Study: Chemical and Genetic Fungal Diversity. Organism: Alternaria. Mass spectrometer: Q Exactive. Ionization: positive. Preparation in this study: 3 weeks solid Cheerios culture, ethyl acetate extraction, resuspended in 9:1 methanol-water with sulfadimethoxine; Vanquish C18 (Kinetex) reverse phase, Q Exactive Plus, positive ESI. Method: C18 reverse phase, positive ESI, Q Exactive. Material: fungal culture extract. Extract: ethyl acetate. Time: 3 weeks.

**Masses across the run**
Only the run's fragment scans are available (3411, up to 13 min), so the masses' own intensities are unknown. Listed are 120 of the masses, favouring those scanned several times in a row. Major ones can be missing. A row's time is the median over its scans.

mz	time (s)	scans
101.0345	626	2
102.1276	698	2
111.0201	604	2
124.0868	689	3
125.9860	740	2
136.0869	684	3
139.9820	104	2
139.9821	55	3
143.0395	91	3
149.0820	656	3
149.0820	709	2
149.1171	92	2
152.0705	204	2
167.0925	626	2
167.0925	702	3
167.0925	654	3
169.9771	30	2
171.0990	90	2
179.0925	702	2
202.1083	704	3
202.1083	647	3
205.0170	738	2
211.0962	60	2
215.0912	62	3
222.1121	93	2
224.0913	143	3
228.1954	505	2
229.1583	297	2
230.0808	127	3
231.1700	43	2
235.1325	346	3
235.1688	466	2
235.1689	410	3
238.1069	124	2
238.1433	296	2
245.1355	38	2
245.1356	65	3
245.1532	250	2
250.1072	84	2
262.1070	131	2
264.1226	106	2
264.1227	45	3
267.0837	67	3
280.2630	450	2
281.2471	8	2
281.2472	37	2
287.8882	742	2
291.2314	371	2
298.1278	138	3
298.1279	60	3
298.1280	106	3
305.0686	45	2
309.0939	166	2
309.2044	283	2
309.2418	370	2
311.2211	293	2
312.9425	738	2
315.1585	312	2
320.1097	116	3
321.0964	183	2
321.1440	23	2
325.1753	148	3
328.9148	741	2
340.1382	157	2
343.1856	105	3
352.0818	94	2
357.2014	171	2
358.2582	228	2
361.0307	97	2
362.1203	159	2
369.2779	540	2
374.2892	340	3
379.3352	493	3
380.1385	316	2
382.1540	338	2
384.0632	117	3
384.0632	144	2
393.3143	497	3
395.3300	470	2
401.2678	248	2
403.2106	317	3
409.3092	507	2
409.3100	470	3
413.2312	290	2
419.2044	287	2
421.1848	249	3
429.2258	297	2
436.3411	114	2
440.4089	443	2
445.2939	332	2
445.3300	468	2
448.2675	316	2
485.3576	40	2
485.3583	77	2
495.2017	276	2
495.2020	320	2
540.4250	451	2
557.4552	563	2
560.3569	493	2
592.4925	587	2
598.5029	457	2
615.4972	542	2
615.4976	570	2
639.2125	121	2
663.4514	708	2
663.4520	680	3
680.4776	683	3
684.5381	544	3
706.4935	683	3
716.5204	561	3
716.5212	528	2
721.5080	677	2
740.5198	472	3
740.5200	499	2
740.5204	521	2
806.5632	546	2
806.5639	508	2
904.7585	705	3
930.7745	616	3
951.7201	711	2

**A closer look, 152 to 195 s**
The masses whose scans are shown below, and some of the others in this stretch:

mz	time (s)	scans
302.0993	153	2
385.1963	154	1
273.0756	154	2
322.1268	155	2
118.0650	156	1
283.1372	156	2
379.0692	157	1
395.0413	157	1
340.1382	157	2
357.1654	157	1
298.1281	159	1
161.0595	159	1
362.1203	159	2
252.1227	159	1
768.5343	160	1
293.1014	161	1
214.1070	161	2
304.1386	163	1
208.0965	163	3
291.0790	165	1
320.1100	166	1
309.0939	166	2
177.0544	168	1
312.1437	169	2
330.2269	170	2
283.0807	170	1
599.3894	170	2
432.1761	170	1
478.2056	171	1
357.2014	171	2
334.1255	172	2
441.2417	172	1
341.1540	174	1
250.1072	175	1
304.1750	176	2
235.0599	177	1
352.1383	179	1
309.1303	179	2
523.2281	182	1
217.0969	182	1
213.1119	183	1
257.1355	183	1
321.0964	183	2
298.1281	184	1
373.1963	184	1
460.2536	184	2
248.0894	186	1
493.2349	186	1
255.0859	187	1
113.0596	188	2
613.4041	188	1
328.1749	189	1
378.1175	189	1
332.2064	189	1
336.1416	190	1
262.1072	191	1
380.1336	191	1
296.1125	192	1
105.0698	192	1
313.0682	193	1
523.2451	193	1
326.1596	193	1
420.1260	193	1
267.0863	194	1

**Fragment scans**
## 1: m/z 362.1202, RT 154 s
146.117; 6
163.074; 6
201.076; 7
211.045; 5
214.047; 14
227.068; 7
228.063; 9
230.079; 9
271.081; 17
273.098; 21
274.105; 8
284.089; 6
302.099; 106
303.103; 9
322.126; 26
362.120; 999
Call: Likely formula C16H21NO7 ([M+Na]+, ion C16H21NNaO7+). Another ion of the same compound would help confirm this.
Annotated peaks:
  146.117: C7H16NO2+
  163.074: C10H11O2+
  201.076: C9H13O5+
  214.047: C10H9NNaO3+
  227.068: C12H12NaO3+
  228.063: C11H11NNaO3+
  230.079: C11H13NNaO3+
  271.081: C12H15O7+
  273.098: C13H16NNaO4+•
  274.105: C13H17NNaO4+
  284.089: C14H15NNaO4+
  302.099: C14H17NNaO5+
  362.120: C16H21NNaO7+ precursor

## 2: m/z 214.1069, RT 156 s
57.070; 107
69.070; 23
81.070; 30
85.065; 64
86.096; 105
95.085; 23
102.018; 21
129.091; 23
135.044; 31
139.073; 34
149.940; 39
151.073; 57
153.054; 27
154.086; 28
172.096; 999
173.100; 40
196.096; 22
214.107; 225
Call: Composition C10H16NO4+; not identified further.
Annotated peaks:
  57.070: C4H9+
  85.065: C5H9O+
  86.096: C5H12N+
  172.096: C8H14NO3+
  214.107: C10H16NO4+ precursor

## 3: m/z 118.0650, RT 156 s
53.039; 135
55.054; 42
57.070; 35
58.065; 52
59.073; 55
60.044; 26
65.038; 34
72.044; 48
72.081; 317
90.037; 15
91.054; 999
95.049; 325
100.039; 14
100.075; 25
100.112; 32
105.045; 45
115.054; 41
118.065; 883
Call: Composition C8H8N+; not identified further.
Annotated peaks:
  53.039: C4H5+
  91.054: C7H7+
  118.065: C8H8N+ precursor

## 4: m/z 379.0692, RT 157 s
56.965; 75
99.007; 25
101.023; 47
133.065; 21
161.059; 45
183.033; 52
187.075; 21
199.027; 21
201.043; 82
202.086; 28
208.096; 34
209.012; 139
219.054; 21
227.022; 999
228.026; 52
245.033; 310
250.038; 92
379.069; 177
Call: Reads as metal adduct ion.

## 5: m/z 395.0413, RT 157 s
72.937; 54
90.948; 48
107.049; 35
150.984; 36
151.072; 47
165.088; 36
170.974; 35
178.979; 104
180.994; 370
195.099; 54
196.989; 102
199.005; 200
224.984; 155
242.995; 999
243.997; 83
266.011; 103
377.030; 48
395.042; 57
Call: Reads as iron adduct ion (FeC16H19O8+).

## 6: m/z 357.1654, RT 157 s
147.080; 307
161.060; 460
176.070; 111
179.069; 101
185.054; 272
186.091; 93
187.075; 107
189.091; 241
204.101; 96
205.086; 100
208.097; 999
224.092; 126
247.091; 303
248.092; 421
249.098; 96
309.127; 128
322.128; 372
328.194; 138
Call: Comes out with scan 1, and together they fit one molecule, C16H21NO7, as [M+Na]+ there and [M+NH4]+ here. From this scan alone: Reads as calcium adduct ion (CaC10H29N4O7+).

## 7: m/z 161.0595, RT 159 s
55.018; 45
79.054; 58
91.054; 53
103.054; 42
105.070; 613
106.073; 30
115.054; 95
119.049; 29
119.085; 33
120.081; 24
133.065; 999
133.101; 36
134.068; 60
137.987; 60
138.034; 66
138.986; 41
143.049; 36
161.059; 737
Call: Composition C10H9O2+; not identified further.
Annotated peaks:
  55.018: C3H3O+
  79.054: C6H7+
  91.054: C7H7+
  103.054: C8H7+
  105.070: C8H9+
  115.054: C9H7+
  133.065: C9H9O+
  161.059: C10H9O2+ precursor

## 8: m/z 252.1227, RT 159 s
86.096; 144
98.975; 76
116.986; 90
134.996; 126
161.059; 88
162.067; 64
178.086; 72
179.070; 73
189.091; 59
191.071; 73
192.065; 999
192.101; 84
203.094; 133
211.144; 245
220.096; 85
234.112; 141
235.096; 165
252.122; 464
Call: Best ion formula, uncertain: C13H18NO4+.
Annotated peaks:
  86.096: C5H12N+
  161.059: C10H9O2+
  178.086: C10H12NO2+
  179.070: C10H11O3+
  189.091: C12H13O2+
  191.071: C11H11O3+
  192.065: C10H10NO3+
  192.101: C11H14NO2+
  203.094: C12H13NO2+•
  220.096: C12H14NO3+
  234.112: C13H16NO3+
  235.096: C13H15O4+
  252.122: C13H18NO4+ precursor

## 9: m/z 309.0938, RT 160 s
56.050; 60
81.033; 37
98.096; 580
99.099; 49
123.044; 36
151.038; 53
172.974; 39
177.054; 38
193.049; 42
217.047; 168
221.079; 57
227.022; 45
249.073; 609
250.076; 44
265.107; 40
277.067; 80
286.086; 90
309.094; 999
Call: Likely formula C13H18O7 ([M+Na]+, ion C13H18NaO7+).
Annotated peaks:
  81.033: C5H5O+
  123.044: C7H7O2+
  151.038: C8H7O3+
  177.054: C10H9O3+
  193.049: C10H9O4+
  217.047: C10H10NaO4+
  221.079: C10H14NaO4+
  249.073: C11H14NaO5+
  277.067: C12H14NaO6+
  309.094: C13H18NaO7+ precursor

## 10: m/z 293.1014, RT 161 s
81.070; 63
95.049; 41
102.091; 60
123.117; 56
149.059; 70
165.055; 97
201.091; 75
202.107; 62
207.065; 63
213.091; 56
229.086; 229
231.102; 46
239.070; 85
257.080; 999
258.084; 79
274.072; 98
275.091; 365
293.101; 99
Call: Formula C15H16O6, ion [M+H]+. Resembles Altenuene (COc1cc(O)c2c(c1)C1=CC(O)C(O)CC1(C)OC2=O) but not peak for peak; possibly an isomer.
Annotated peaks:
  201.091: C13H13O2+
  213.091: C14H13O2+
  229.086: C14H13O3+
  231.102: C14H15O3+
  239.070: C15H11O3+
  257.080: C15H13O4+
  275.091: C15H15O5+
  293.101: C15H17O6+ precursor

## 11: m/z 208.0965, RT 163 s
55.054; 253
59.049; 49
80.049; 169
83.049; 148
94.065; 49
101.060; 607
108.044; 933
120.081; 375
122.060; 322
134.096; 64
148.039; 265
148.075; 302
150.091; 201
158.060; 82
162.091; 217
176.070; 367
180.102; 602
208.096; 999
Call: Composition C11H14NO3+; not identified further.
Annotated peaks:
  55.054: C4H7+
  59.049: C3H7O+
  80.049: C5H6N+
  83.049: C5H7O+
  94.065: C6H8N+
  101.060: C5H9O2+
  108.044: C6H6NO+
  120.081: C8H10N+
  122.060: C7H8NO+
  134.096: C9H12N+
  148.039: C8H6NO2+
  148.075: C9H10NO+
  150.091: C9H12NO+
  158.060: C10H8NO+
  162.091: C10H12NO+
  176.070: C10H10NO2+
  180.102: C10H14NO2+
  208.096: C11H14NO3+ precursor

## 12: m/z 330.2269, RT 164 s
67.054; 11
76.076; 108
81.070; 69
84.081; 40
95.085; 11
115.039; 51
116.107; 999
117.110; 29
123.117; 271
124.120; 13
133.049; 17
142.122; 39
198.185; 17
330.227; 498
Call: Likely formula C17H31NO5 ([M+H]+, ion C17H32NO5+). Likely class: Fatty Acyls.
Annotated peaks:
  76.076: C3H10NO+
  81.070: C6H9+
  84.081: C5H10N+
  115.039: C5H7O3+
  116.107: C6H14NO+
  123.117: C9H15+
  330.227: C17H32NO5+ precursor
Ranked candidates for C17H31NO5 [M+H]+:
  COCCN1C(C)(C)CC(OC(=O)CCCC(=O)O)CC1(C)C (in silico) 9%
  COCCN1C(C)(C)CC(OC(=O)CCC(=O)OC)CC1(C)C (in silico) 6%
  other 85%

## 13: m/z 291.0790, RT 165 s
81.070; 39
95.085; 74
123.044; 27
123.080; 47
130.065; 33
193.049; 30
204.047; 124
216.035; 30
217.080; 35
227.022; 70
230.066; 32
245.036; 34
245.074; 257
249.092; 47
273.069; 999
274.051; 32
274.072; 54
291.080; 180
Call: Composition C14H15N2O3S+; not identified further.
Annotated peaks:
  95.085: C7H11+
  123.080: C8H11O+
  204.047: C11H10NOS+
  245.074: C13H13N2OS+
  273.069: C14H13N2O2S+
  291.080: C14H15N2O3S+ precursor

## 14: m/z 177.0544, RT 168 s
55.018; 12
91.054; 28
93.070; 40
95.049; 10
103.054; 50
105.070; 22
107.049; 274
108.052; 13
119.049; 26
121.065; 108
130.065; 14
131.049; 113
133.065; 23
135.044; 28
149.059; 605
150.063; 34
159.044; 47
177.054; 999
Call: Level 3: related to the [M+H-H2O]+ ion of Caffeic acid, O=C(O)C=Cc1ccc(O)c(O)c1, with +CH2 (+14.0157 Da). Ion formula C10H9O3+. The link is tentative.
Annotated peaks:
  93.070: C7H9+
  95.049: C6H7O+
  103.054: C8H7+
  107.049: C7H7O+
  121.065: C8H9O+
  131.049: C9H7O+
  135.044: C8H7O2+
  149.059: C9H9O2+
  159.044: C10H7O2+
  177.054: C10H9O3+ precursor

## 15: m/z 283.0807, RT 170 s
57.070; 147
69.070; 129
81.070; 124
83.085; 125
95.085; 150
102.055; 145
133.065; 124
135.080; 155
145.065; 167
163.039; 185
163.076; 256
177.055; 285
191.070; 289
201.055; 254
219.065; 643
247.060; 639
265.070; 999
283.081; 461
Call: Likely formula C13H14O7 ([M+H]+, ion C13H15O7+).
Annotated peaks:
  57.070: C4H9+
  69.070: C5H9+
  81.070: C6H9+
  83.085: C6H11+
  95.085: C7H11+
  133.065: C9H9O+
  135.080: C9H11O+
  145.065: C10H9O+
  163.039: C9H7O3+
  163.076: C10H11O2+
  177.055: C10H9O3+
  191.070: C11H11O3+
  201.055: C12H9O3+
  219.065: C12H11O4+
  247.060: C13H11O5+
  265.070: C13H13O6+
  283.081: C13H15O7+ precursor

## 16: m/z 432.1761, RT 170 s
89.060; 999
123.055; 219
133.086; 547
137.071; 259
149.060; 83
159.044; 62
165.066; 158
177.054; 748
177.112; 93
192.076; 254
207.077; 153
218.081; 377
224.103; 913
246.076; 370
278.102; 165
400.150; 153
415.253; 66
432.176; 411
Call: Best ion formula, uncertain: C21H26N3O7+.
Annotated peaks:
  89.060: C4H9O2+
  123.055: C6H7N2O+
  133.086: C6H13O3+
  137.071: C7H9N2O+
  149.060: C9H9O2+
  159.044: C10H7O2+
  165.066: C8H9N2O2+
  177.054: C10H9O3+
  177.112: C8H17O4+
  192.076: C9H10N3O2+
  207.077: C10H11N2O3+
  218.081: C12H12NO3+
  224.103: C10H14N3O3+
  246.076: C13H12NO4+
  278.102: C14H16NO5+
  400.150: C20H22N3O6+
  432.176: C21H26N3O7+ precursor

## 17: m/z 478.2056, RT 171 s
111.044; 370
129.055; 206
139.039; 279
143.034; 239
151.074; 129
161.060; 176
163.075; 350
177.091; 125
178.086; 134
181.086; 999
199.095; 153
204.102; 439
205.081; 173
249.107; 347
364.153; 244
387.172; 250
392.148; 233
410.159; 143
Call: By mass alone: 143.034 C6H7O4+, 139.039 C7H7O3+, 129.055 C6H9O3+, 111.044 C6H7O2+.

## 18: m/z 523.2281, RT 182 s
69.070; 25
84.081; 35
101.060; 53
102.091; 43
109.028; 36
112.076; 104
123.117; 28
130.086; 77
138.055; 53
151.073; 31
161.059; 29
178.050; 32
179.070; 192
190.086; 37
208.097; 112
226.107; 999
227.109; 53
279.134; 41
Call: By mass alone: 138.055 C7H8NO2+, 130.086 C6H12NO2+, 112.076 C6H10NO+, 101.060 C5H9O2+. Formula candidates: C25H35N2O10+, score 0.36; C26H39N2O5S2+, score 0.17.

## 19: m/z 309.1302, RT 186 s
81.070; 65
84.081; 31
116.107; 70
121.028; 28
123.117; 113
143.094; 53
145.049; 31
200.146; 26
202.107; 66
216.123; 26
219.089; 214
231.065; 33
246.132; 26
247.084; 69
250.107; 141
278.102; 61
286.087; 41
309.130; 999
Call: By mass alone: 145.049 C6H9O4+, 123.117 C9H15+, 116.107 C6H14NO+, 84.081 C5H10N+, 81.070 C6H9+.

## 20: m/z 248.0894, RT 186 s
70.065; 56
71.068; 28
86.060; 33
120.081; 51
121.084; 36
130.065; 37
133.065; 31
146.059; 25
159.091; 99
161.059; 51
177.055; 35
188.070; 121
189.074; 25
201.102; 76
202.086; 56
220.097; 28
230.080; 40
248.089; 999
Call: Best ion formula, uncertain: C11H15NNaO4+. Another ion of the same compound would help confirm this.
Annotated peaks:
  70.065: C4H8N+
  86.060: C4H8NO+
  120.081: C8H10N+
  130.065: C9H8N+
  133.065: C9H9O+
  146.059: C9H8NO+
  161.059: C10H9O2+
  177.055: C10H9O3+
  188.070: C11H10NO2+
  248.089: C11H15NNaO4+ precursor

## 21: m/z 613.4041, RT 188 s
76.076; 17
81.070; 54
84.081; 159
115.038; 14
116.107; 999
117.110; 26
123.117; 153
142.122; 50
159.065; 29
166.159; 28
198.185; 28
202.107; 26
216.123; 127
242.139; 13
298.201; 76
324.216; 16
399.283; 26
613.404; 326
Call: Best ion formula, uncertain: C32H57N2O9+.
Annotated peaks:
  81.070: C6H9+
  84.081: C5H10N+
  116.107: C6H14NO+
  123.117: C9H15+
  142.122: C8H16NO+
  216.123: C10H18NO4+
  298.201: C16H28NO4+
  613.404: C32H57N2O9+ precursor

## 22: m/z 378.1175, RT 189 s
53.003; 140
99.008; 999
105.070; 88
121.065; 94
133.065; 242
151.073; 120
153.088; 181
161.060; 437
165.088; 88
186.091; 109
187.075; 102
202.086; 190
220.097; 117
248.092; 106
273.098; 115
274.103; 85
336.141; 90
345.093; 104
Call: Best ion formula, uncertain: C18H20NO8+.
Annotated peaks:
  53.003: C3HO+
  99.008: C4H3O3+
  105.070: C8H9+
  121.065: C8H9O+
  133.065: C9H9O+
  161.060: C10H9O2+
  186.091: C12H12NO+
  187.075: C12H11O2+
  202.086: C12H12NO2+
  220.097: C12H14NO3+
  248.092: C13H14NO4+
Ranked candidates for C18H19NO8 [M+H]+:
  CCCc1cc(=O)oc2cc(OCC(=O)NC(CC(=O)O)C(=O)O)ccc12 10%
  other 90%

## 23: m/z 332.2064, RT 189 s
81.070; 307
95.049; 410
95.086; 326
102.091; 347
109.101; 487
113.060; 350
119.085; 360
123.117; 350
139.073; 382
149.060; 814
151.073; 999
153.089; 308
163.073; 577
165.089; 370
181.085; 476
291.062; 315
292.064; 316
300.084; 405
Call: Best ion formula, uncertain: C16H30NO6+. A better scan would help confirm this.
Annotated peaks:
  81.070: C6H9+
  95.049: C6H7O+
  95.086: C7H11+
  109.101: C8H13+
  113.060: C6H9O2+
  119.085: C9H11+
  123.117: C9H15+
  149.060: C9H9O2+
  181.085: C10H13O3+

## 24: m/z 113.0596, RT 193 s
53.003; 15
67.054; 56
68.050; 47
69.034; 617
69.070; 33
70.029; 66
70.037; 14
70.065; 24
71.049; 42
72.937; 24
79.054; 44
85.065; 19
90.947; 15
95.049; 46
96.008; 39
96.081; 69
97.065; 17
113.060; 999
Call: Composition C6H9O2+; not identified further.
Annotated peaks:
  67.054: C5H7+
  69.034: C4H5O+
  69.070: C5H9+
  71.049: C4H7O+
  95.049: C6H7O+
  113.060: C6H9O2+ precursor
Ranked candidates for C6H10O3 [M+H-H2O]+:
  (Hydroxyethyl)methacrylate, C=C(C)C(=O)OCCO 39%
  other 61%

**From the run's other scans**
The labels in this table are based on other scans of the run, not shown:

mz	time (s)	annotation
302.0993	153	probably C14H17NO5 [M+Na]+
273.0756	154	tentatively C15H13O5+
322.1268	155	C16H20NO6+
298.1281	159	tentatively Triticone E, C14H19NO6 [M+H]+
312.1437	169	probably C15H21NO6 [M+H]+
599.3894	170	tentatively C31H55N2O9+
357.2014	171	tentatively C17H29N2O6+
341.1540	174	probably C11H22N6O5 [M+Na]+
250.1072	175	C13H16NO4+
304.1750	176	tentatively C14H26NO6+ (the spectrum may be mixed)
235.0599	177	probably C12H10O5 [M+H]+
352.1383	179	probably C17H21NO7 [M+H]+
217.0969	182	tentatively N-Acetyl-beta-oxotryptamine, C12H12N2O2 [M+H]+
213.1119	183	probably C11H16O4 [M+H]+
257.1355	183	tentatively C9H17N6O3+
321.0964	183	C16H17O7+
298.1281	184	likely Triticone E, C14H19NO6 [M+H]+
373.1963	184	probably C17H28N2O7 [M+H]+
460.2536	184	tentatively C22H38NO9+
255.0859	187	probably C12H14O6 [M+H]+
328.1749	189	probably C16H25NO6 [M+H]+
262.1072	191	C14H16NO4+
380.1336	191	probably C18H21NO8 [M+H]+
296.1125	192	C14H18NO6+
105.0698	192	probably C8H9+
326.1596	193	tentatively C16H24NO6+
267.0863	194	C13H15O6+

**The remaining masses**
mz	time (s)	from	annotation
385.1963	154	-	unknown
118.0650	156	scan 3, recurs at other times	C8H8N+ (perhaps background, or a peak's tail)
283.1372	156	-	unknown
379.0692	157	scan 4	probably a metal adduct ion
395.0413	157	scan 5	probably an iron adduct ion
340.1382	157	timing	probably [M+H]+ of the molecule that gives 362.1203 (C16H21NO7)
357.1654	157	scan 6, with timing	probably [M+NH4]+ of the molecule that gives 362.1203 (C16H21NO7)
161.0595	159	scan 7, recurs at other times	C10H9O2+ (perhaps background, or a peak's tail)
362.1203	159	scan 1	probably C16H21NO7 [M+Na]+
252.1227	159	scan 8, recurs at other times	tentatively C13H18NO4+ (perhaps background, or a peak's tail)
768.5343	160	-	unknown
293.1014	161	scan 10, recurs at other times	tentatively Altenuene or an isomer, C15H16O6 [M+H]+ (perhaps background, or a peak's tail)
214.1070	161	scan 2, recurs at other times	C10H16NO4+ (perhaps background, or a peak's tail)
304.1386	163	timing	probably [M+NH4]+ of the molecule that gives 309.0939 (C13H18O7)
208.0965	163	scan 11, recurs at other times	C11H14NO3+ (perhaps background, or a peak's tail)
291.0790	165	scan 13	C14H15N2O3S+
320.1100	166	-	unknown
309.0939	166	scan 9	probably C13H18O7 [M+Na]+
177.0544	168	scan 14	C10H9O3+
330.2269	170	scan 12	probably C17H31NO5 [M+H]+
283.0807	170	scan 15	probably C13H14O7 [M+H]+
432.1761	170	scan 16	tentatively C21H26N3O7+
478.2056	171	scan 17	unknown
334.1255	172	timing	probably [M+Na]+ of the molecule that gives 312.1437 (C15H21NO6)
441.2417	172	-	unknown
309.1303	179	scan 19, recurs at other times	unknown (perhaps background, or a peak's tail)
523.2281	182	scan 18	unknown
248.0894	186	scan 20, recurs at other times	tentatively C11H15NNaO4+ (perhaps background, or a peak's tail)
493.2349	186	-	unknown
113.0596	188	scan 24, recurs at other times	C6H9O2+ (perhaps background, or a peak's tail)
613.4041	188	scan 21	tentatively C32H57N2O9+
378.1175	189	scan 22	tentatively C18H20NO8+
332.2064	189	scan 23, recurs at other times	tentatively C16H30NO6+ (perhaps background, or a peak's tail)
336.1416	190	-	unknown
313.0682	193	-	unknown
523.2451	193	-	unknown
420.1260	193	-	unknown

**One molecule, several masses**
- At 159 s, 3 masses probably come from one molecule, C16H21NO7: 362.1203 [M+Na]+, 340.1382 [M+H]+ and 357.1654 [M+NH4]+.
- At 166 s, 2 masses probably come from one molecule, C13H18O7: 309.0939 [M+Na]+ and 304.1386 [M+NH4]+.
- At 169 s, 2 masses probably come from one molecule, C15H21NO6: 312.1437 [M+H]+ and 334.1255 [M+Na]+.